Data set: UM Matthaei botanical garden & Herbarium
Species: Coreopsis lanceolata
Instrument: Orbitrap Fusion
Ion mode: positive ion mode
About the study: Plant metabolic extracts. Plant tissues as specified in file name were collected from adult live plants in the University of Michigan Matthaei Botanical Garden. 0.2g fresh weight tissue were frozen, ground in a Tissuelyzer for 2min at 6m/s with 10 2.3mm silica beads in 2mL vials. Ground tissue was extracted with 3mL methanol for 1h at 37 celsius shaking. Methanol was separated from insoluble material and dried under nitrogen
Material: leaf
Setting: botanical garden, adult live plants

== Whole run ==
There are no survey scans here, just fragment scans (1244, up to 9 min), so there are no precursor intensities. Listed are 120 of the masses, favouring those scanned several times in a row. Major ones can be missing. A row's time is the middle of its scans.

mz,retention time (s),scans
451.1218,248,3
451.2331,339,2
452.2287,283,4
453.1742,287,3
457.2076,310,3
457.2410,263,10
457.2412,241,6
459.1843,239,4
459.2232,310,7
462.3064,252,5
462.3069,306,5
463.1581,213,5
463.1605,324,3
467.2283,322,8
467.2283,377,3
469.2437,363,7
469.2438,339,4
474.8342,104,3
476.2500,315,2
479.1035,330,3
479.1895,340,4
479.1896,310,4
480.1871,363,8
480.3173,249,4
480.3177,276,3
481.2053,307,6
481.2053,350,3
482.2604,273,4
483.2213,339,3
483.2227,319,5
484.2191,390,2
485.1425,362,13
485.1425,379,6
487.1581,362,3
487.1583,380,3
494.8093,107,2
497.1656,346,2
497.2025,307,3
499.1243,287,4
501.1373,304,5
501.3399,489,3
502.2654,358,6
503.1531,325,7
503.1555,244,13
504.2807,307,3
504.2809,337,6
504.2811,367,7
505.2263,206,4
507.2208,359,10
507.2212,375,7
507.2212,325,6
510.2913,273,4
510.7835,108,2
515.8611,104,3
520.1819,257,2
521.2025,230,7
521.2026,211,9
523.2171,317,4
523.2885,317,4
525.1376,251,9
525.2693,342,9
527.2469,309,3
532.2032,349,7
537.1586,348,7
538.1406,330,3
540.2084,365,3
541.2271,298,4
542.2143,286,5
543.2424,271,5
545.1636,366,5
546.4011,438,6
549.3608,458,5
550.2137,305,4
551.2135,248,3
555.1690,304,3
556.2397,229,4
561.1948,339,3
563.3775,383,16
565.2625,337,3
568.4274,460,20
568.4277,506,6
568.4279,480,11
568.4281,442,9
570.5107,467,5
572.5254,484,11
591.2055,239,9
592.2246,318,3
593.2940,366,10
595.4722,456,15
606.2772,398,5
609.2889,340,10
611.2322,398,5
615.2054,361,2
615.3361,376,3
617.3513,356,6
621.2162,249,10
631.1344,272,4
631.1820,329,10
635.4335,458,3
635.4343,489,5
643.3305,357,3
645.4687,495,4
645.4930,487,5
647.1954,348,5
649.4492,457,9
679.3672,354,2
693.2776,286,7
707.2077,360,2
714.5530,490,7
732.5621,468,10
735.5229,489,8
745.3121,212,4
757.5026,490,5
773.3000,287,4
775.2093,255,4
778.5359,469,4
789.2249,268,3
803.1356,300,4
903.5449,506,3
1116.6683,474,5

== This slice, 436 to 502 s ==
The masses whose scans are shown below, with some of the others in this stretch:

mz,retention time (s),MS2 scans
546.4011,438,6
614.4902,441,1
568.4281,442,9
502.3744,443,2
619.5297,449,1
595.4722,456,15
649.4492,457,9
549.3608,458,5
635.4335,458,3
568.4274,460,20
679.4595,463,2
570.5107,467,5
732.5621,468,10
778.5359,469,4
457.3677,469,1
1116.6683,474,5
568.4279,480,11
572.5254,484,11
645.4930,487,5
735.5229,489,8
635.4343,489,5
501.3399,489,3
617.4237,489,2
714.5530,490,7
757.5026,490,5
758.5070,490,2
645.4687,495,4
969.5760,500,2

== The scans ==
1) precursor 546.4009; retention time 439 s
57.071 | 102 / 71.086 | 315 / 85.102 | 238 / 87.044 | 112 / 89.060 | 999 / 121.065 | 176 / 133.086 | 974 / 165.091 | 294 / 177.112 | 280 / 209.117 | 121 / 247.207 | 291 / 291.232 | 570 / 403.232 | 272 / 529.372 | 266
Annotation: Tentatively CCCCCCCCCc1ccc(OCCOCCOCCOCCOCCOCCOCCO)cc1 or a related isomer (C29H52O8, [M+NH4]+). Confidence 0.52.
Fragment ions: 529.372: C29H53O8+ loss of NH3; 403.232: C20H35O8+; 291.232: C19H31O2+; 247.207: C17H27O+; 209.117: C12H17O3+; 165.091: C10H13O2+; 121.065: C8H9O+; 87.044: C4H7O2+; 85.102: C6H13+; 71.086: C5H11+; 57.071: C4H9+
Ranked candidates for C29H52O8 [M+NH4]+: CCCCCCCCCc1ccc(OCCOCCOCCOCCOCCOCCOCCO)cc1: 0.22; CCCCCCC(C)(C)c1ccc(OCCOCCOCCOCCOCCOCCOCCO)cc1: 0.18; something else: 0.60

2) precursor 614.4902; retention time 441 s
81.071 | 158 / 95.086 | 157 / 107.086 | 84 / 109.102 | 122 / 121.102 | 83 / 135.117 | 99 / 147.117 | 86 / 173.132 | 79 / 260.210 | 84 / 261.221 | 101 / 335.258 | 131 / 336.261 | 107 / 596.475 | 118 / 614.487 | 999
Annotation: Fragments with one fitting formula: 173.132 C13H17+, 147.117 C11H15+, 135.117 C10H15+, 121.102 C9H13+, 109.102 C8H13+, 107.086 C8H11+, 95.086 C7H11+, 81.071 C6H9+. Formula: undetermined. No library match.

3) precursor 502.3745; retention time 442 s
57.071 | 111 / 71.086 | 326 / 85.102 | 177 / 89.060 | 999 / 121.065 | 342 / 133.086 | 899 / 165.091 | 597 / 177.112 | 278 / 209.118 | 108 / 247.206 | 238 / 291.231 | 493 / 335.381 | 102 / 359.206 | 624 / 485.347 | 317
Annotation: C27H52NO7+; most likely C27H48O7 as [M+NH4]+. No structure assigned. Confidence 0.97. Class: Benzene and substituted derivatives.
Fragment ions: 485.347: C27H49O7+ loss of NH3; 359.206: C18H31O7+; 247.206: C17H27O+; 209.118: C12H17O3+; 165.091: C10H13O2+; 121.065: C8H9O+; 85.102: C6H13+; 71.086: C5H11+; 57.071: C4H9+
Ranked candidates for C27H48O7 [M+NH4]+: CCCCCCC(C)(C)c1ccc(OCCOCCOCCOCCOCCOCCO)cc1: 0.21; CCCCCCCCCc1ccc(OCCOCCOCCOCCOCCOCCO)cc1: 0.14; something else: 0.65

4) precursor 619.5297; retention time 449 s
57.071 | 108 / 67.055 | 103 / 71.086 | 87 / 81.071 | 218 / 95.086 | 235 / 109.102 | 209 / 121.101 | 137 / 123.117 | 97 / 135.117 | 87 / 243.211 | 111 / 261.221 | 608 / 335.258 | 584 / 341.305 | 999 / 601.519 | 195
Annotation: C39H71O5+; most likely C39H70O5 as [M+H]+. No structure assigned. Confidence 0.99. Class: Glycerolipids.
Fragment ions: 601.519: C39H69O4+ loss of H2O; 341.305: C21H41O3+; 335.258: C21H35O3+; 261.221: C18H29O+; 243.211: C18H27+; 135.117: C10H15+; 123.117: C9H15+; 121.101: C9H13+; 109.102: C8H13+; 95.086: C7H11+; 81.071: C6H9+; 71.086: C5H11+; 67.055: C5H7+; 57.071: C4H9+

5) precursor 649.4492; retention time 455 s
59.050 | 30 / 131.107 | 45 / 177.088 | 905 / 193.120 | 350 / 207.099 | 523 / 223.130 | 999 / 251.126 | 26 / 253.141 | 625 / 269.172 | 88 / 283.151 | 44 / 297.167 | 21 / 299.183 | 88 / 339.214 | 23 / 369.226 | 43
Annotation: Best ion formula, uncertain: C32H66NaO11+. This ion alone may not settle the call. Confidence 0.63.
Fragment ions: 299.183: C14H28NaO5+; 269.172: C13H26NaO4+; 131.107: C7H15O2+

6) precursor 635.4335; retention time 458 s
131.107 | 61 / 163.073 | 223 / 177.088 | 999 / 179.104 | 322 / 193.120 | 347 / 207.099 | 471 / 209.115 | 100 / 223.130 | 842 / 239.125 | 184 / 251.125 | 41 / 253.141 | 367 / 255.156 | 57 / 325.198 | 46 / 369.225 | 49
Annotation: Best ion formula, uncertain: C40H59O6+. A better scan would help confirm this. Much of the strong signal is not assigned to this ion.

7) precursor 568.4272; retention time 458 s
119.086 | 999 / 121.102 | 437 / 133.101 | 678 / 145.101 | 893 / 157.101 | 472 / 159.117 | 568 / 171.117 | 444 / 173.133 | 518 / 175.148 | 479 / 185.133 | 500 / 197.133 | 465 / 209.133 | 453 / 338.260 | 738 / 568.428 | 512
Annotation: Fragments with one fitting formula: 173.133 C13H17+, 171.117 C13H15+, 159.117 C12H15+, 157.101 C12H13+, 145.101 C11H13+, 133.101 C10H13+, 121.102 C9H13+, 119.086 C9H11+. Candidate ion formulas, none certain: C36H59NO2P+ 0.13. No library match.

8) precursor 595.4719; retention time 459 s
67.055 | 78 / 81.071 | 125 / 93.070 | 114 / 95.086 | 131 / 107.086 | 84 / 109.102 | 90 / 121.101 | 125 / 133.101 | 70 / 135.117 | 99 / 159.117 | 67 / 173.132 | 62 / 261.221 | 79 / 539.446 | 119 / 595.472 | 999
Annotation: Composition C39H63O4+; not identified further. Confidence 1.00. Class: Glycerolipids.
Fragment ions: 595.472: C39H63O4+ precursor; 539.446: C36H59O3+ loss of C3H4O; 261.221: C18H29O+; 173.132: C13H17+; 159.117: C12H15+; 135.117: C10H15+; 133.101: C10H13+; 121.101: C9H13+; 109.102: C8H13+; 107.086: C8H11+; 95.086: C7H11+; 93.070: C7H9+; 81.071: C6H9+; 67.055: C5H7+

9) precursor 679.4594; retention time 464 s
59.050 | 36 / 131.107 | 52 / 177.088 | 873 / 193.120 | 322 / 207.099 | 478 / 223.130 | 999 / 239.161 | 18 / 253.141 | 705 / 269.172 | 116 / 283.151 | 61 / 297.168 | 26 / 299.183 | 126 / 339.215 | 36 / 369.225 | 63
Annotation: [M+Na]+ of C33H68O12, probably PPG (11), CC(O)COC(C)COC(C)COC(C)COC(C)COC(C)COC(C)COC(C)COC(C)COC(C)COC(C)CO. This ion alone may not settle the call. Confidence 0.70.
Fragment ions: 299.183: C14H28NaO5+; 269.172: C13H26NaO4+; 131.107: C7H15O2+

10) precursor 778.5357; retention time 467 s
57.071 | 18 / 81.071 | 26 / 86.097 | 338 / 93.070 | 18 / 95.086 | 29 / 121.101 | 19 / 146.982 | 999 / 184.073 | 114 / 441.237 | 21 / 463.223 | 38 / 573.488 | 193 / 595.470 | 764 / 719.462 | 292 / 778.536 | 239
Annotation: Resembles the [M+Na]+ spectrum of PC 34:1 (m/z 782.5670); the precursor differs by -H4. Formula C42H78NO8P, [M+Na]+. Probably four fewer hydrogens (two more double bonds or rings); the site is not known. The scaffold is a hypothesis.
Fragment ions: 778.536: C42H78NNaO8P+ precursor; 719.462: C39H69NaO8P+ loss of C3H9N; 463.223: C23H37NaO6P+; 441.237: C21H39NaO6P+; 146.982: C2H5NaO4P+; 86.097: C5H12N+

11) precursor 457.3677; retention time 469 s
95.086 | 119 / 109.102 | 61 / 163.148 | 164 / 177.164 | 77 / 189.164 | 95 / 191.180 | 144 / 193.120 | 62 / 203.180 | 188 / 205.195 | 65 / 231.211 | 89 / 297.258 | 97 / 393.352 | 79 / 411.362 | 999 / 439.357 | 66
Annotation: C30H49O3+; most likely C30H48O3 as [M+H]+. No structure assigned. Confidence 0.98. Class: Prenol lipids.
Fragment ions: 439.357: C30H47O2+ loss of H2O; 411.362: C29H47O+ loss of CH2O2; 393.352: C29H45+ loss of CH2O2 + H2O; 297.258: C22H33+; 231.211: C17H27+; 205.195: C15H25+; 203.180: C15H23+; 191.180: C14H23+; 189.164: C14H21+; 177.164: C13H21+; 163.148: C12H19+; 109.102: C8H13+; 95.086: C7H11+
Ranked candidates for C30H48O3 [M+H]+: Ursolic acid, CC1CCC2(C(=O)O)CCC3(C)C(=CCC4C5(C)CCC(O)C(C)(C)C5CCC43C)C2C1C: 0.14; CC(C)C1CCC2(C(=O)O)CCC3(C)C(CCC4C5(C)CCC(=O)C(C)(C)C5CCC43C)C12: 0.11; Oleanolic acid, CC1(C)CCC2(C(=O)O)CCC3(C)C(=CCC4C5(C)CCC(O)C(C)(C)C5CCC43C)C2C1: 0.08; Bacosine, C=C(C)C1CCC2(C)CCC3(C(=O)O)C(CCC4C5(C)CCC(O)C(C)(C)C5CCC43C)C12: 0.04; 28-oxoallobetulin, CC1(C)CCC23CCC4(C)C(CCC5C6(C)CCC(O)C(C)(C)C6CCC54C)C2C1OC3=O: 0.04; something else: 0.59

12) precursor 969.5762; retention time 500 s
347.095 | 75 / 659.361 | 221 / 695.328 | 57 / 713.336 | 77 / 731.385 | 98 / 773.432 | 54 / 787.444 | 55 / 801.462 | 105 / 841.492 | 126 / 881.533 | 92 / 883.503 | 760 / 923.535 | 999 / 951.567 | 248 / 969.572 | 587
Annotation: Precursor loses H2O to 951.567, C2H6O to 923.535. Formula: undetermined. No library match.

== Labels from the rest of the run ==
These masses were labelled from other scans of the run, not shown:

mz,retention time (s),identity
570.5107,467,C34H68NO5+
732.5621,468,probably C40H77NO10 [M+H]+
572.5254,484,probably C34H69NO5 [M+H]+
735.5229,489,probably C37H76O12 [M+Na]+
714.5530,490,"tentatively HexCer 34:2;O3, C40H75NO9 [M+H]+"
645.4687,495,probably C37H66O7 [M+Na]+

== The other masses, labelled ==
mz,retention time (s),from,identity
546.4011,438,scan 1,"tentatively CCCCCCCCCc1ccc(OCCOCCOCCOCCOCCOCCOCCO)cc1 or an isomer, C29H52O8 [M+NH4]+, usually a lab contaminant"
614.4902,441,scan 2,unassigned
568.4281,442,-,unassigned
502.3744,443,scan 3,probably C27H48O7 [M+NH4]+
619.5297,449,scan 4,probably C39H70O5 [M+H]+
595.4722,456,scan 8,C39H63O4+
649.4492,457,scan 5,tentatively C32H66NaO11+
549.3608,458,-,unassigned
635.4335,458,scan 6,tentatively C40H59O6+ (the spectrum may be mixed)
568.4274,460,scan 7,unassigned
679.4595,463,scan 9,"likely PPG (11), C33H68O12 [M+Na]+, usually a lab contaminant"
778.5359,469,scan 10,probably C42H78NO8P [M+Na]+
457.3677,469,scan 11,probably C30H48O3 [M+H]+
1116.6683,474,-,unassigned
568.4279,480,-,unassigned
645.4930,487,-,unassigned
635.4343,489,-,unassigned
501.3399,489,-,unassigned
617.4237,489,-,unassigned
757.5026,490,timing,probably [M+2Na-H]+ of the molecule that gives 735.5229 (C37H76O12)
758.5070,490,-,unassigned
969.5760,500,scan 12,unassigned

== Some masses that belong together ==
- At 489 s, 2 masses probably come from one molecule, C37H76O12: 735.5229 [M+Na]+ and 757.5026 [M+2Na-H]+.